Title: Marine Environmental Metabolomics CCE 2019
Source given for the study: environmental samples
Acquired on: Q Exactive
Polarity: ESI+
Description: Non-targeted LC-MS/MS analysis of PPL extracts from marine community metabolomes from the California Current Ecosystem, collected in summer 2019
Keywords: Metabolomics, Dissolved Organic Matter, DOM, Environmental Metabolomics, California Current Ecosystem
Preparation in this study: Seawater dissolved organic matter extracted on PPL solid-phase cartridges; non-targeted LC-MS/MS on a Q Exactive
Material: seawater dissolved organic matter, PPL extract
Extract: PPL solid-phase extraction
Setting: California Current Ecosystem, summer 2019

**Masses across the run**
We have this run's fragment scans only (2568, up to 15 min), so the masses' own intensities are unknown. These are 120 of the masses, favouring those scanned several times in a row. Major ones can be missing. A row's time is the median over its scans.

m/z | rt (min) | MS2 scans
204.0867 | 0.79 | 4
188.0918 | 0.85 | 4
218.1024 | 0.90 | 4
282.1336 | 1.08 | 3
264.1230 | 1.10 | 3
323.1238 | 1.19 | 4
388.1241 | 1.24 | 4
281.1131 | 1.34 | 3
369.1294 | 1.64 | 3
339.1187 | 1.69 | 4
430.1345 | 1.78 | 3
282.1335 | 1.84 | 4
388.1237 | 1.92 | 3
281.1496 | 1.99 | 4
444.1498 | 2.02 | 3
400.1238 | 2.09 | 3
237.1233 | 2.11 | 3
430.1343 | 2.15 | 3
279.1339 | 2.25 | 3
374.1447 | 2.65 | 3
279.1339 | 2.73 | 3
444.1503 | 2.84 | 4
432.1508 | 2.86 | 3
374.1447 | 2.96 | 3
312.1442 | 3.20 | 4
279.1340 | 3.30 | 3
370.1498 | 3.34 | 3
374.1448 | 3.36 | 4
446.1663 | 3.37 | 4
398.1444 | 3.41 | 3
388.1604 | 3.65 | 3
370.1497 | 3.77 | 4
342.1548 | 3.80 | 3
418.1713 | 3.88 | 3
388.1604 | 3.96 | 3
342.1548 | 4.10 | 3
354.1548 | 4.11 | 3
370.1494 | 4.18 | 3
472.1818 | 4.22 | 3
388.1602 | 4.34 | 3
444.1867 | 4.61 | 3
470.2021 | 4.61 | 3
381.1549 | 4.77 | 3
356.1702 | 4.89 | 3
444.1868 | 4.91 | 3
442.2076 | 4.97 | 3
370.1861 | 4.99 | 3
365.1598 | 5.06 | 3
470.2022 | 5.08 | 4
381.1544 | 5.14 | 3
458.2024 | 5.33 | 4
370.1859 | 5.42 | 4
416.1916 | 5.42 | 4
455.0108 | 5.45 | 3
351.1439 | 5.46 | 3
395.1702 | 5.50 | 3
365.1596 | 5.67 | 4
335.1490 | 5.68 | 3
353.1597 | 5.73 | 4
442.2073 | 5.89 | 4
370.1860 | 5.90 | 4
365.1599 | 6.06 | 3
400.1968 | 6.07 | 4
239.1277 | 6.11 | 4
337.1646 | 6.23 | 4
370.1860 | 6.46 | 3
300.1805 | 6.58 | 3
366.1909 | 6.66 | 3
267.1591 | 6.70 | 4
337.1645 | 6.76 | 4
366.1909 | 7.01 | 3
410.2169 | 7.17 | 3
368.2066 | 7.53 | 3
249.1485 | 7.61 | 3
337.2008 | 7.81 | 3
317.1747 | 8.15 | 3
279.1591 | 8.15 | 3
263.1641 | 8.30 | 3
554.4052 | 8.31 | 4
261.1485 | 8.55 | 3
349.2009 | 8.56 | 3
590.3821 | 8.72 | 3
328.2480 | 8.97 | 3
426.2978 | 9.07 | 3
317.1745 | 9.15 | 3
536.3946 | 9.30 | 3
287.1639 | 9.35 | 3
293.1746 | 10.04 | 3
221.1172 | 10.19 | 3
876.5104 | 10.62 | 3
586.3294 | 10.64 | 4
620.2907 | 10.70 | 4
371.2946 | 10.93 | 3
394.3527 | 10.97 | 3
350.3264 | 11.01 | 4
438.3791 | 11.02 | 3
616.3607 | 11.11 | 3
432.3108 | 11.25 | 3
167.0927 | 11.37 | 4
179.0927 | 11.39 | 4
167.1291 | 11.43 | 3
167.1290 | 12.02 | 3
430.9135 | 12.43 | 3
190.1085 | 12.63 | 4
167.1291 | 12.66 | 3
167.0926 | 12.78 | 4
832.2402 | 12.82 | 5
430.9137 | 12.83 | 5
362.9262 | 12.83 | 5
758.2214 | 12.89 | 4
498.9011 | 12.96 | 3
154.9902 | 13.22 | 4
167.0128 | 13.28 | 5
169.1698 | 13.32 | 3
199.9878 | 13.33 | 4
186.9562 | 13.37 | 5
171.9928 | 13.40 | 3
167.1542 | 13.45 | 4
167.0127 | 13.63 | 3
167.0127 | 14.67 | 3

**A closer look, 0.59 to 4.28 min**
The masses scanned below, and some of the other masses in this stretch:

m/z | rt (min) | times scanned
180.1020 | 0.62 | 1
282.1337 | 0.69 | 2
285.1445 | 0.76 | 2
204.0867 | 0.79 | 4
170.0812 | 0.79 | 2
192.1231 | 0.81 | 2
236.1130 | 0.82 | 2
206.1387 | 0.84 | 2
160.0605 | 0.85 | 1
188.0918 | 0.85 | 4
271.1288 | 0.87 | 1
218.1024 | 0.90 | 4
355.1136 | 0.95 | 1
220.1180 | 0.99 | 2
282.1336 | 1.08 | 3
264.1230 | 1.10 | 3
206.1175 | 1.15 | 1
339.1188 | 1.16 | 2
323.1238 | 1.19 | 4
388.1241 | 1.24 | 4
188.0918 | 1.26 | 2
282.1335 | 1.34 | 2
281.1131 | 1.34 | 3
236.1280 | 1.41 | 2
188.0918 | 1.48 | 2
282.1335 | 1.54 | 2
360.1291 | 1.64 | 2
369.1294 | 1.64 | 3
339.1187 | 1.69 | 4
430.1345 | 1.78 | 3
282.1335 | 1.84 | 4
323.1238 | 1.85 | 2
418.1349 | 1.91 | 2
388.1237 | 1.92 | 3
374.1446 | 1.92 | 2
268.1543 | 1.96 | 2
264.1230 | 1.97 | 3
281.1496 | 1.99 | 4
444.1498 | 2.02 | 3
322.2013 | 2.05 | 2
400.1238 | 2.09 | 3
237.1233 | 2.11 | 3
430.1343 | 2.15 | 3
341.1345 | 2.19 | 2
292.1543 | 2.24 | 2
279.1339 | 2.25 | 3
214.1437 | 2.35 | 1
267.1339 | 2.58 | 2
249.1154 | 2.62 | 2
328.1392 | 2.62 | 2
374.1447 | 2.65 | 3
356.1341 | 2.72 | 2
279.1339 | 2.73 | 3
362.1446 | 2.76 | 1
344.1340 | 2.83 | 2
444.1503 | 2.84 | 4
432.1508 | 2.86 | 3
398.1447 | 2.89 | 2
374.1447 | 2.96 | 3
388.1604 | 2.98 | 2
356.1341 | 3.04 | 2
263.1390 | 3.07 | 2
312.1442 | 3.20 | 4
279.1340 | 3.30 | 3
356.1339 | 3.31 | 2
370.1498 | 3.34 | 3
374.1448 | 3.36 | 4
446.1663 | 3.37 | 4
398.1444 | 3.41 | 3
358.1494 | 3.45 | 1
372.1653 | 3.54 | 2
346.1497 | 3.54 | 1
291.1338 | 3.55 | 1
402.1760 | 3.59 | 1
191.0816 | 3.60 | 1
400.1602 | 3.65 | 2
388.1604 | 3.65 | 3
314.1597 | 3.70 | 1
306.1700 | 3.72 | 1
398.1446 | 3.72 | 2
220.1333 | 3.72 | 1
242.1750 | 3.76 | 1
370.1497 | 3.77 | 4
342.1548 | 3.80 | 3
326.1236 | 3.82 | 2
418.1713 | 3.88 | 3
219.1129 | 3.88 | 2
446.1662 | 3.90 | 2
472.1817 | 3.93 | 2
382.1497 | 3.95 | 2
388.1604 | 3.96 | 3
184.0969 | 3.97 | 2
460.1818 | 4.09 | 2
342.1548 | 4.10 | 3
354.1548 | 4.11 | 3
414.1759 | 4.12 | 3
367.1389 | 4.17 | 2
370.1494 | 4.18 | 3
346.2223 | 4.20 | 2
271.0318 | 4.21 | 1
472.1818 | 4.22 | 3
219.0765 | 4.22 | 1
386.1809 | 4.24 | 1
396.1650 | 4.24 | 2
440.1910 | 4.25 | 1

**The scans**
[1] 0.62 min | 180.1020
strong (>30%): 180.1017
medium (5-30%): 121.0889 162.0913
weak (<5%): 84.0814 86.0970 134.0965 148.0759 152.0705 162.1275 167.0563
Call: C10H14NO2+; most likely C10H13NO2 as [M+H]+. No structure assigned.
Peaks: 84.0814 C5H10N+; 134.0965 C9H12N+; 148.0759 C9H10NO+; 152.0705 C8H10NO2+; 162.0913 C10H12NO+; 180.1017 C10H14NO2+ (precursor)
Possible structures for C10H13NO2 [M+H]+ (probability): fusaric acid, CCCCc1ccc(C(=O)O)nc1, p=0.10; 3-(5-ethyl-2-pyridinyl)propanoic acid, CCc1ccc(CCC(=O)O)nc1, p=0.04; other, p=0.86

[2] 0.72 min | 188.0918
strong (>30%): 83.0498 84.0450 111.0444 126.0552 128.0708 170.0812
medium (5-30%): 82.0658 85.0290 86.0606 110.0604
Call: The ion is C8H14NO4+.
Peaks: 82.0658 C5H8N+; 83.0498 C5H7O+; 84.0450 C4H6NO+; 85.0290 C4H5O2+; 86.0606 C4H8NO+; 110.0604 C6H8NO+; 111.0444 C6H7O2+; 126.0552 C6H8NO2+; 128.0708 C6H10NO2+; 170.0812 C8H12NO3+

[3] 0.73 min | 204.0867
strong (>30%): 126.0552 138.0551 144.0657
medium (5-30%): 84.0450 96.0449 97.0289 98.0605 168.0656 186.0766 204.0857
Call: The ion is C8H14NO5+. Class: Organooxygen compounds. Possibly formed in the source.
Peaks: 84.0450 C4H6NO+; 96.0449 C5H6NO+; 97.0289 C5H5O2+; 98.0605 C5H8NO+; 126.0552 C6H8NO2+; 138.0551 C7H8NO2+; 144.0657 C6H10NO3+; 168.0656 C8H10NO3+; 186.0766 C8H12NO4+; 204.0857 C8H14NO5+ (precursor)

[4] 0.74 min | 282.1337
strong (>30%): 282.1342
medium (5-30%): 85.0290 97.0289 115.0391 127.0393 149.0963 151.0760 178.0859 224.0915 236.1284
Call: C14H20NO5+; most likely C14H19NO5 as [M+H]+. No structure assigned. Class: Carboxylic acids and derivatives.
Peaks: 85.0290 C4H5O2+; 97.0289 C5H5O2+; 115.0391 C5H7O3+; 127.0393 C6H7O3+; 149.0963 C10H13O+; 151.0760 C9H11O2+; 178.0859 C10H12NO2+; 224.0915 C11H14NO4+; 236.1284 C13H18NO3+; 282.1342 C14H20NO5+ (precursor)

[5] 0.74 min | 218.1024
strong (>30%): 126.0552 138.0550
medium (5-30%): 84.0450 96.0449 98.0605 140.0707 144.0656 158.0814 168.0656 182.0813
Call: The ion is C9H16NO5+.
Peaks: 84.0450 C4H6NO+; 96.0449 C5H6NO+; 98.0605 C5H8NO+; 126.0552 C6H8NO2+; 138.0550 C7H8NO2+; 140.0707 C7H10NO2+; 144.0656 C6H10NO3+; 158.0814 C7H12NO3+; 168.0656 C8H10NO3+; 182.0813 C9H12NO3+

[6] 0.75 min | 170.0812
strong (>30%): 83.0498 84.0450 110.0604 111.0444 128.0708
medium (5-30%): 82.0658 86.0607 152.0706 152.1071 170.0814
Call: The ion is C8H12NO3+.
Peaks: 82.0658 C5H8N+; 83.0498 C5H7O+; 84.0450 C4H6NO+; 86.0607 C4H8NO+; 110.0604 C6H8NO+; 111.0444 C6H7O2+; 128.0708 C6H10NO2+; 152.0706 C8H10NO2+; 170.0814 C8H12NO3+ (precursor)

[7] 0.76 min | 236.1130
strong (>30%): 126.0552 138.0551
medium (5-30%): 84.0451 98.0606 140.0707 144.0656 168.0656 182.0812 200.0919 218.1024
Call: Likely Methyl 2-acetamido-2-deoxy-glucopyranoside, COC1OC(CO)C(O)C(O)C1NC(C)=O or a close isomer (C9H17NO6, [M+H]+). Class: Organooxygen compounds.
Peaks: 84.0451 C4H6NO+; 98.0606 C5H8NO+; 126.0552 C6H8NO2+; 138.0551 C7H8NO2+; 140.0707 C7H10NO2+; 144.0656 C6H10NO3+; 168.0656 C8H10NO3+; 182.0812 C9H12NO3+; 200.0919 C9H14NO4+; 218.1024 C9H16NO5+

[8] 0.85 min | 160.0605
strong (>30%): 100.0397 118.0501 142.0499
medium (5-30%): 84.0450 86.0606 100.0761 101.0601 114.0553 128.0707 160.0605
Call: The ion is C6H10NO4+.
Peaks: 84.0450 C4H6NO+; 86.0606 C4H8NO+; 100.0397 C4H6NO2+; 101.0601 C5H9O2+; 114.0553 C5H8NO2+; 118.0501 C4H8NO3+; 142.0499 C6H8NO3+; 160.0605 C6H10NO4+ (precursor)

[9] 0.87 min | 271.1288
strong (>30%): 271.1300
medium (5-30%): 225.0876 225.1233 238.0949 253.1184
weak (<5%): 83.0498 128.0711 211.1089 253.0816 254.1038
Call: C12H19N2O5+; most likely C12H18N2O5 as [M+H]+. No structure assigned.
Peaks: 83.0498 C5H7O+; 128.0711 C6H10NO2+; 211.1089 C10H15N2O3+; 225.0876 C10H13N2O4+; 225.1233 C11H17N2O3+; 238.0949 C11H14N2O4+•; 253.1184 C12H17N2O4+; 254.1038 C12H16NO5+; 271.1300 C12H19N2O5+ (precursor)

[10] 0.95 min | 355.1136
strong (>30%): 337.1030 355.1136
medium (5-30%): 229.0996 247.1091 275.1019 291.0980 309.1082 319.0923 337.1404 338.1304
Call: C15H19N2O8+; most likely C15H18N2O8 as [M+H]+. No structure assigned.
Peaks: 247.1091 C13H15N2O3+; 291.0980 C14H15N2O5+; 309.1082 C14H17N2O6+; 319.0923 C15H15N2O6+; 337.1030 C15H17N2O7+; 355.1136 C15H19N2O8+ (precursor)

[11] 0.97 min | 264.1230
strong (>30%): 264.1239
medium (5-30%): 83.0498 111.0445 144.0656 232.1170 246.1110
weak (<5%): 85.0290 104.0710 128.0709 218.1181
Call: The ion is C14H18NO4+.
Peaks: 83.0498 C5H7O+; 85.0290 C4H5O2+; 104.0710 C4H10NO2+; 111.0445 C6H7O2+; 128.0709 C6H10NO2+; 144.0656 C6H10NO3+; 218.1181 C13H16NO2+; 264.1239 C14H18NO4+ (precursor)

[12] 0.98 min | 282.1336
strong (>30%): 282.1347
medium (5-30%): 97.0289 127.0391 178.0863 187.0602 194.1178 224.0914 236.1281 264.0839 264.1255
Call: C14H20NO5+; most likely C14H19NO5 as [M+H]+. No structure assigned.
Peaks: 97.0289 C5H5O2+; 127.0391 C6H7O3+; 178.0863 C10H12NO2+; 187.0602 C8H11O5+; 194.1178 C11H16NO2+; 224.0914 C11H14NO4+; 236.1281 C13H18NO3+; 282.1347 C14H20NO5+ (precursor)
Possible structures for C14H19NO5 [M+H]+ (probability): CC(=O)CC(C)NC(Cc1ccc(O)c(O)c1)C(=O)O, p=0.10; other, p=0.90

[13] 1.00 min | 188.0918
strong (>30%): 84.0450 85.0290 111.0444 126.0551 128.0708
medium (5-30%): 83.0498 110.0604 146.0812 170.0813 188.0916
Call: The ion is C8H14NO4+. Class: Organooxygen compounds. Possibly formed in the source.
Peaks: 83.0498 C5H7O+; 84.0450 C4H6NO+; 85.0290 C4H5O2+; 110.0604 C6H8NO+; 111.0444 C6H7O2+; 126.0551 C6H8NO2+; 128.0708 C6H10NO2+; 146.0812 C6H12NO3+; 170.0813 C8H12NO3+; 188.0916 C8H14NO4+ (precursor)

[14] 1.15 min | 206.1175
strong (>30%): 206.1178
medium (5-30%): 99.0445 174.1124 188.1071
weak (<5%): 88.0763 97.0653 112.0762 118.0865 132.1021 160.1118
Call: The ion is C12H16NO2+.
Peaks: 88.0763 C4H10NO+; 97.0653 C6H9O+; 99.0445 C5H7O2+; 112.0762 C6H10NO+; 118.0865 C5H12NO2+; 160.1118 C11H14N+; 188.1071 C12H14NO+; 206.1178 C12H16NO2+ (precursor)

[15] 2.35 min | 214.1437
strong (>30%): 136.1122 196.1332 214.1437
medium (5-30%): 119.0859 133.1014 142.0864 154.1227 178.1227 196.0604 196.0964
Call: The ion is C11H20NO3+.
Peaks: 119.0859 C9H11+; 136.1122 C9H14N+; 142.0864 C7H12NO2+; 154.1227 C9H16NO+; 178.1227 C11H16NO+; 196.1332 C11H18NO2+; 214.1437 C11H20NO3+ (precursor)

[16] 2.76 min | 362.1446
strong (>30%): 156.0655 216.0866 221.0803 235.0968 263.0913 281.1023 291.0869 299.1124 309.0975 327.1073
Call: The ion is C15H24NO9+.
Peaks: 156.0655 C7H10NO3+; 216.0866 C9H14NO5+; 235.0968 C13H15O4+; 263.0913 C14H15O5+; 281.1023 C14H17O6+; 291.0869 C15H15O6+; 299.1124 C14H19O7+; 309.0975 C15H17O7+; 327.1073 C15H19O8+

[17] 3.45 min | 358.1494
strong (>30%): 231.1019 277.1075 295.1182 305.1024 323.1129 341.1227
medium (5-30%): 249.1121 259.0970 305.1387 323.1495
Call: C16H24NO8+; most likely C16H20O8 as [M+NH4]+. No structure assigned.
Peaks: 231.1019 C14H15O3+; 249.1121 C14H17O4+; 259.0970 C15H15O4+; 277.1075 C15H17O5+; 295.1182 C15H19O6+; 305.1024 C16H17O6+; 323.1129 C16H19O7+

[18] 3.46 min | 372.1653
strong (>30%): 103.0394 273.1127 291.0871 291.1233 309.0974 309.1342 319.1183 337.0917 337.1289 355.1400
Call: C17H26NO8+; most likely C17H22O8 as [M+NH4]+. No structure assigned.
Peaks: 103.0394 C4H7O3+; 273.1127 C16H17O4+; 291.0871 C15H15O6+; 291.1233 C16H19O5+; 309.0974 C15H17O7+; 309.1342 C16H21O6+; 319.1183 C17H19O6+; 337.1289 C17H21O7+; 355.1400 C17H23O8+

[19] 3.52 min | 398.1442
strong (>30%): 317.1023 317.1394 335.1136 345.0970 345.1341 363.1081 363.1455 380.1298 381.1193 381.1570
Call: The ion is C18H24NO9+.
Peaks: 317.1023 C17H17O6+; 335.1136 C17H19O7+; 345.0970 C18H17O7+; 363.1081 C18H19O8+; 381.1193 C18H21O9+

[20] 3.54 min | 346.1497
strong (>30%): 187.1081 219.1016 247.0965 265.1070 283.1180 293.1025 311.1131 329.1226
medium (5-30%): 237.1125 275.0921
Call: The ion is C15H24NO8+.
Peaks: 219.1016 C13H15O3+; 237.1125 C13H17O4+; 247.0965 C14H15O4+; 265.1070 C14H17O5+; 275.0921 C15H15O5+; 283.1180 C14H19O6+; 293.1025 C15H17O6+; 311.1131 C15H19O7+

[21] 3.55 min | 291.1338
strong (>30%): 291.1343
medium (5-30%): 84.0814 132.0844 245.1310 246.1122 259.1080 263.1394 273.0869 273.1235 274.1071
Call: The ion is C15H19N2O4+. Another ion of the same compound would help confirm this.
Peaks: 84.0814 C5H10N+; 246.1122 C14H16NO3+; 259.1080 C14H15N2O3+; 263.1394 C14H19N2O3+; 273.1235 C15H17N2O3+; 274.1071 C15H16NO4+; 291.1343 C15H19N2O4+ (precursor)

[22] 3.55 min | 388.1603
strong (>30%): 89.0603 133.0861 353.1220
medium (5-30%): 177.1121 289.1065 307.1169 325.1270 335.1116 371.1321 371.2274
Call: C17H26NO9+; most likely C17H22O9 as [M+NH4]+. No structure assigned.
Peaks: 89.0603 C4H9O2+; 177.1121 C8H17O4+

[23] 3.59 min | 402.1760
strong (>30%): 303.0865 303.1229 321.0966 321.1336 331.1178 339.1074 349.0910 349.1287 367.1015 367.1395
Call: C18H28NO9+; most likely C18H24O9 as [M+NH4]+. No structure assigned.
Peaks: 303.0865 C16H15O6+; 303.1229 C17H19O5+; 321.0966 C16H17O7+; 321.1336 C17H21O6+; 331.1178 C18H19O6+; 339.1074 C16H19O8+; 349.1287 C18H21O7+; 367.1395 C18H23O8+

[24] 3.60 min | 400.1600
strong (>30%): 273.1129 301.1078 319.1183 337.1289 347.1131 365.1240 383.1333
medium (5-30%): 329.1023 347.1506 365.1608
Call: C18H26NO9+; most likely C18H22O9 as [M+NH4]+. No structure assigned.
Peaks: 273.1129 C16H17O4+; 301.1078 C17H17O5+; 319.1183 C17H19O6+; 329.1023 C18H17O6+; 337.1289 C17H21O7+; 347.1131 C18H19O7+; 365.1240 C18H21O8+; 383.1333 C18H23O9+

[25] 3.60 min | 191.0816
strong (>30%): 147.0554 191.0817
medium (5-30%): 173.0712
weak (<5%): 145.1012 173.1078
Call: The ion is C10H11N2O2+.
Peaks: 147.0554 C8H7N2O+; 173.0712 C10H9N2O+; 191.0817 C10H11N2O2+ (precursor)
Possible structures for C10H10N2O2 [M+H]+ (probability): 3-(2-Hydroxyethyl)quinazolin-4(3H)-one, O=c1c2ccccc2ncn1CCO, p=0.22; other, p=0.78

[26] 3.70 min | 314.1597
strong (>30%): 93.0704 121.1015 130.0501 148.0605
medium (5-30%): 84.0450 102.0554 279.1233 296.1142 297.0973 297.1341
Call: The ion is C15H24NO6+.
Peaks: 84.0450 C4H6NO+; 93.0704 C7H9+; 102.0554 C4H8NO2+; 130.0501 C5H8NO3+; 148.0605 C5H10NO4+; 279.1233 C15H19O5+; 297.1341 C15H21O6+

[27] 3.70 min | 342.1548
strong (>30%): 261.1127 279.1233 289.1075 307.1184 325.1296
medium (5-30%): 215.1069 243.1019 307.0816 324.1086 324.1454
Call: The ion is C16H24NO7+.
Peaks: 215.1069 C14H15O2+; 243.1019 C15H15O3+; 261.1127 C15H17O4+; 279.1233 C15H19O5+; 289.1075 C16H17O5+; 307.1184 C16H19O6+; 324.1454 C16H22NO6+; 325.1296 C16H21O7+

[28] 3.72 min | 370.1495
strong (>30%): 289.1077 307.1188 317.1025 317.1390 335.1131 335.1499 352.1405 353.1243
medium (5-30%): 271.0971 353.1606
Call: The ion is C17H24NO8+.
Peaks: 271.0971 C16H15O4+; 289.1077 C16H17O5+; 307.1188 C16H19O6+; 317.1025 C17H17O6+; 335.1131 C17H19O7+; 352.1405 C17H22NO7+; 353.1243 C17H21O8+

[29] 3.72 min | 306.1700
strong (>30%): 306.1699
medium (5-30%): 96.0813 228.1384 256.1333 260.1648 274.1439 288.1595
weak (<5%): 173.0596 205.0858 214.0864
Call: C17H24NO4+; most likely C17H23NO4 as [M+H]+. No structure assigned.
Peaks: 96.0813 C6H10N+; 173.0596 C11H9O2+; 205.0858 C12H13O3+; 228.1384 C15H18NO+; 256.1333 C16H18NO2+; 260.1648 C16H22NO2+; 274.1439 C16H20NO3+; 288.1595 C17H22NO3+; 306.1699 C17H24NO4+ (precursor)

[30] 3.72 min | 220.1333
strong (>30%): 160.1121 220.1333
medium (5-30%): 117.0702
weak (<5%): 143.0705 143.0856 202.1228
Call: The ion is C13H18NO2+.
Peaks: 117.0702 C9H9+; 143.0856 C11H11+; 160.1121 C11H14N+; 220.1333 C13H18NO2+ (precursor)
Possible structures for C13H17NO2 [M+H]+ (probability): methyl (2S,5R)-5-benzylpyrrolidine-2-carboxylate, COC(=O)C1CCC(Cc2ccccc2)N1, p=0.30; methyl 6-phenylpiperidine-2-carboxylate, COC(=O)C1CCCC(c2ccccc2)N1, p=0.03; other, p=0.67

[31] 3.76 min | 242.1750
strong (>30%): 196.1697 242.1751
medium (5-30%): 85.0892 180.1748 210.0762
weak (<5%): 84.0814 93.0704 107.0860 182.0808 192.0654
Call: C13H24NO3+; most likely C13H23NO3 as [M+H]+. No structure assigned.
Peaks: 107.0860 C8H11+; 180.1748 C12H22N+; 196.1697 C12H22NO+; 242.1751 C13H24NO3+ (precursor)

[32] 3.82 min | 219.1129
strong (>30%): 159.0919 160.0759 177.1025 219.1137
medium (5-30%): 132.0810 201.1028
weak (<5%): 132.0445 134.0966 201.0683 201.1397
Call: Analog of C5:0 Serotonin (CCCCC(=O)NCCc1c[nH]c2ccc(O)cc12); mass difference -42.0470, -C3H6. 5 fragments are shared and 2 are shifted. Likely C12H14N2O2, observed as [M+H]+. The scaffold is a hypothesis.
Peaks: 132.0445 C8H6NO+; 132.0810 C9H10N+; 159.0919 C10H11N2+; 160.0759 C10H10NO+; 177.1025 C10H13N2O+; 201.1028 C12H13N2O+; 219.1137 C12H15N2O2+ (precursor)

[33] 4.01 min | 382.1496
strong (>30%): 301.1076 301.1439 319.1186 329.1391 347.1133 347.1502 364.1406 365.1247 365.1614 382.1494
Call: The ion is C18H24NO8+.
Peaks: 301.1076 C17H17O5+; 319.1186 C17H19O6+; 347.1133 C18H19O7+; 364.1406 C18H22NO7+; 365.1247 C18H21O8+; 382.1494 C18H24NO8+ (precursor)

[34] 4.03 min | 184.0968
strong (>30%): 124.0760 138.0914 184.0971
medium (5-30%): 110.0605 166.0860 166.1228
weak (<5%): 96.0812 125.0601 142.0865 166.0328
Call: The ion is C9H14NO3+.
Peaks: 96.0812 C6H10N+; 110.0605 C6H8NO+; 124.0760 C7H10NO+; 125.0601 C7H9O2+; 138.0914 C8H12NO+; 142.0865 C7H12NO2+; 166.0860 C9H12NO2+; 184.0971 C9H14NO3+ (precursor)

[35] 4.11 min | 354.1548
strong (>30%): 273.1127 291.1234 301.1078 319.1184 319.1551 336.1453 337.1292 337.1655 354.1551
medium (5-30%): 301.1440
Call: The ion is C17H24NO7+.
Peaks: 273.1127 C16H17O4+; 291.1234 C16H19O5+; 301.1078 C17H17O5+; 319.1184 C17H19O6+; 336.1453 C17H22NO6+; 337.1292 C17H21O7+; 354.1551 C17H24NO7+ (precursor)

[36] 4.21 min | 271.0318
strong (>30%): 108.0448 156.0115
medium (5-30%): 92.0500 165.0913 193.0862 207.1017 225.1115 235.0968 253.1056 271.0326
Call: Best structure, with high confidence: sulfamethizole, Cc1nnc(NS(=O)(=O)c2ccc(N)cc2)s1 (C9H10N4O2S2, [M+H]+). Class: Benzene and substituted derivatives.
Peaks: 92.0500 C6H6N+ (*c1ccc(N)cc1); 108.0448 C6H6NO+; 156.0115 C6H6NO2S+ (*S(=O)(=O)c1ccc(N)cc1); 271.0326 C9H11N4O2S2+ (precursor)
Possible structures for C9H10N4O2S2 [M+H]+ (probability): sulfamethizole, Cc1nnc(NS(=O)(=O)c2ccc(N)cc2)s1, p=0.94; other, p=0.06

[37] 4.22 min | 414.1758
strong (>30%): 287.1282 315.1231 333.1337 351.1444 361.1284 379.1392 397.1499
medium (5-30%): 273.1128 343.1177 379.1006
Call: C19H28NO9+; most likely C19H24O9 as [M+NH4]+. No structure assigned.
Peaks: 273.1128 C16H17O4+; 287.1282 C17H19O4+; 315.1231 C18H19O5+; 333.1337 C18H21O6+; 343.1177 C19H19O6+; 351.1444 C18H23O7+; 361.1284 C19H21O7+; 379.1392 C19H23O8+; 397.1499 C19H25O9+

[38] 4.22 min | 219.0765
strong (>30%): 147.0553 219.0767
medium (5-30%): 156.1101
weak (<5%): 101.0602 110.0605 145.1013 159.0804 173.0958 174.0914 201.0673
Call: Tentatively O=C(O)CCn1cnc2ccccc2c1=O or a related isomer (C11H10N2O3, [M+H]+). Class: Diazanaphthalenes.
Peaks: 110.0605 C6H8NO+; 147.0553 C8H7N2O+; 219.0767 C11H11N2O3+ (precursor)
Possible structures for C11H10N2O3 [M+H]+ (probability): O=C(O)CCn1cnc2ccccc2c1=O, p=0.12; other, p=0.88

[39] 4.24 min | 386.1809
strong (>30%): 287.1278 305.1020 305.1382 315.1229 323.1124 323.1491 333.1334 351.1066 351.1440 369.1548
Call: C18H28NO8+; most likely C18H24O8 as [M+NH4]+. No structure assigned.
Peaks: 287.1278 C17H19O4+; 305.1020 C16H17O6+; 305.1382 C17H21O5+; 315.1229 C18H19O5+; 323.1124 C16H19O7+; 323.1491 C17H23O6+; 333.1334 C18H21O6+; 351.1440 C18H23O7+; 369.1548 C18H25O8+

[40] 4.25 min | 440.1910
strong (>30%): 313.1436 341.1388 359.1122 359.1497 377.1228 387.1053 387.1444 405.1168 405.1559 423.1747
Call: C21H30NO9+; most likely C21H26O9 as [M+NH4]+. No structure assigned.
Peaks: 313.1436 C19H21O4+; 341.1388 C20H21O5+; 359.1122 C19H19O7+; 359.1497 C20H23O6+; 377.1228 C19H21O8+; 387.1444 C21H23O7+; 405.1559 C21H25O8+

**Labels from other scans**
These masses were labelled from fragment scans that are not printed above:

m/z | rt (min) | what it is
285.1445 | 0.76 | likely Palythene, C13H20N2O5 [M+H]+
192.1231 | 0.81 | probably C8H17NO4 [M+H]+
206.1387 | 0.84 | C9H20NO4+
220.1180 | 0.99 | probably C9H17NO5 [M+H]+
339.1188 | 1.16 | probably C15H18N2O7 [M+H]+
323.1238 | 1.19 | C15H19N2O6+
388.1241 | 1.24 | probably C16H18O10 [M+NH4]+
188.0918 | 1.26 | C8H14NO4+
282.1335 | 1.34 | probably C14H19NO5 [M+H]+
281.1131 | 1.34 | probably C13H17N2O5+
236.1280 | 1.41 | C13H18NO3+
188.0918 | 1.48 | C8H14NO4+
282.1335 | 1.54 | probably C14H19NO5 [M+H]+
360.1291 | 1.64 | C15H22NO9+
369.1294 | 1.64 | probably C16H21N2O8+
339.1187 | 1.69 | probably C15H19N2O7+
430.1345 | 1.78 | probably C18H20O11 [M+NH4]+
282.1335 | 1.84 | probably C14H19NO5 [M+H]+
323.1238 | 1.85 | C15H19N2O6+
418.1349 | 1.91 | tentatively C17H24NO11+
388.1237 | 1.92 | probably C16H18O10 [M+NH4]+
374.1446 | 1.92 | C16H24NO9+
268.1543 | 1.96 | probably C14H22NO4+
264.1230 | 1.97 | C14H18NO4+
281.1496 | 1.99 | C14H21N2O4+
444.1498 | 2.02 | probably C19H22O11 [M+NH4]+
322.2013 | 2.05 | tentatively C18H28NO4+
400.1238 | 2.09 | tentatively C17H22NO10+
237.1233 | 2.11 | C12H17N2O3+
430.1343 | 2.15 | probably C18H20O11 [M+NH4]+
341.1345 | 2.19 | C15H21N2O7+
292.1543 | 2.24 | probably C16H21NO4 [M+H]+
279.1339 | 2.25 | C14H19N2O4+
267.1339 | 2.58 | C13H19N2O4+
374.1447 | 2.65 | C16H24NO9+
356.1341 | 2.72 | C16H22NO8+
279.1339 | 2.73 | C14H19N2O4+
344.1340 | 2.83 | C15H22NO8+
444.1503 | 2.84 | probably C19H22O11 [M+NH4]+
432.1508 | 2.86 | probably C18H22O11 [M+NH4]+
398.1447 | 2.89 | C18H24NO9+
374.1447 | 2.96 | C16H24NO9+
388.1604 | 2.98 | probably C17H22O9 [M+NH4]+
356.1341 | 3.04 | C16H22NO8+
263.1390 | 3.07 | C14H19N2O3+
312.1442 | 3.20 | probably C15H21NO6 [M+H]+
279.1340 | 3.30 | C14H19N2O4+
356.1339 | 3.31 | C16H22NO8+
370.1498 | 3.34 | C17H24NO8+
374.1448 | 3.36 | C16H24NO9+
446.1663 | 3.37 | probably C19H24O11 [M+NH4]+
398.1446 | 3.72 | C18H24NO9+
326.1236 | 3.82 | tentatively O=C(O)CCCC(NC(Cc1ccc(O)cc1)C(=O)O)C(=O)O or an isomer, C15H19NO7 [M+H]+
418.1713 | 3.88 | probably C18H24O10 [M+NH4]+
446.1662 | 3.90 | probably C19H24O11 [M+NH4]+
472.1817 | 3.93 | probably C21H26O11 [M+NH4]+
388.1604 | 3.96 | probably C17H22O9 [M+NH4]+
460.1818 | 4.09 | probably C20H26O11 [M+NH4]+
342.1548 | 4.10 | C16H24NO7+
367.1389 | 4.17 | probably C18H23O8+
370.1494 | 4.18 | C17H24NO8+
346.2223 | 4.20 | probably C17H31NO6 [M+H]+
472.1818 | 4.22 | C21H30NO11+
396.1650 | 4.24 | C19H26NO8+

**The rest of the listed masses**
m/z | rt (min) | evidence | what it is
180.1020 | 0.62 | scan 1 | probably C10H13NO2 [M+H]+
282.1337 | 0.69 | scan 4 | probably C14H19NO5 [M+H]+
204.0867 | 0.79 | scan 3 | C8H14NO5+
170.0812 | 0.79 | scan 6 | C8H12NO3+
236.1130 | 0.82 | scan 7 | likely Methyl 2-acetamido-2-deoxy-glucopyranoside or an isomer, C9H17NO6 [M+H]+
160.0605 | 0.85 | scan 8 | C6H10NO4+
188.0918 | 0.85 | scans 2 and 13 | C8H14NO4+
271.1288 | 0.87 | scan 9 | probably C12H18N2O5 [M+H]+
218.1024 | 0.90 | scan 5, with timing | probably [M+H-H2O]+ of the molecule that gives 236.1130 (likely Methyl 2-acetamido-2-deoxy-glucopyranoside or an isomer)
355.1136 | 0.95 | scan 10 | probably C15H18N2O8 [M+H]+
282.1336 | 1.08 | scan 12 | probably C14H19NO5 [M+H]+
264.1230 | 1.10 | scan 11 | C14H18NO4+
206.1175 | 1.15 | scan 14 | C12H16NO2+
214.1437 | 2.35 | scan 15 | C11H20NO3+
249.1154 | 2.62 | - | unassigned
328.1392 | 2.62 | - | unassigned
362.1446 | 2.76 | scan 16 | C15H24NO9+
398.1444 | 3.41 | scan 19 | C18H24NO9+
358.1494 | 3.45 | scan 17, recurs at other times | probably C16H20O8 [M+NH4]+ (perhaps background, or a peak's tail)
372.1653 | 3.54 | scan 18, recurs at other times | probably C17H22O8 [M+NH4]+ (perhaps background, or a peak's tail)
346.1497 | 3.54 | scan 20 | C15H24NO8+
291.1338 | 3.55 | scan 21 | probably C15H19N2O4+
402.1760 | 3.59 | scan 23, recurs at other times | probably C18H24O9 [M+NH4]+ (perhaps background, or a peak's tail)
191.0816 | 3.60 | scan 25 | C10H11N2O2+
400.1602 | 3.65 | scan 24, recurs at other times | probably C18H22O9 [M+NH4]+ (perhaps background, or a peak's tail)
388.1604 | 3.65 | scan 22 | probably C17H22O9 [M+NH4]+
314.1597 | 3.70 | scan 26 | C15H24NO6+
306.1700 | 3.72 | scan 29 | probably C17H23NO4 [M+H]+
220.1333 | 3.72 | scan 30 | C13H18NO2+
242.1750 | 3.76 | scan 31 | probably C13H23NO3 [M+H]+
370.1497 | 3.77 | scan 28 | C17H24NO8+
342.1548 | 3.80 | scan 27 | C16H24NO7+
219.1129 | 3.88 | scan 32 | probably C12H14N2O2 [M+H]+
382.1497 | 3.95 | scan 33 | C18H24NO8+
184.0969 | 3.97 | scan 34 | C9H14NO3+
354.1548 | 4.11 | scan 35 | C17H24NO7+
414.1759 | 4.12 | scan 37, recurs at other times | probably C19H24O9 [M+NH4]+ (perhaps background, or a peak's tail)
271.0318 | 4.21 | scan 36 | sulfamethizole, C9H10N4O2S2 [M+H]+, often an added standard
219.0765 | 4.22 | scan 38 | tentatively O=C(O)CCn1cnc2ccccc2c1=O or an isomer, C11H10N2O3 [M+H]+
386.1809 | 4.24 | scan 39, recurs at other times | probably C18H24O8 [M+NH4]+ (perhaps background, or a peak's tail)
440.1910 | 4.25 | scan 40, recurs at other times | probably C21H26O9 [M+NH4]+ (perhaps background, or a peak's tail)

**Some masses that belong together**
- At 0.82 min, 2 masses probably come from one molecule, likely Methyl 2-acetamido-2-deoxy-glucopyranoside or an isomer (C9H17NO6): 236.1130 [M+H]+ and 218.1024 [M+H-H2O]+.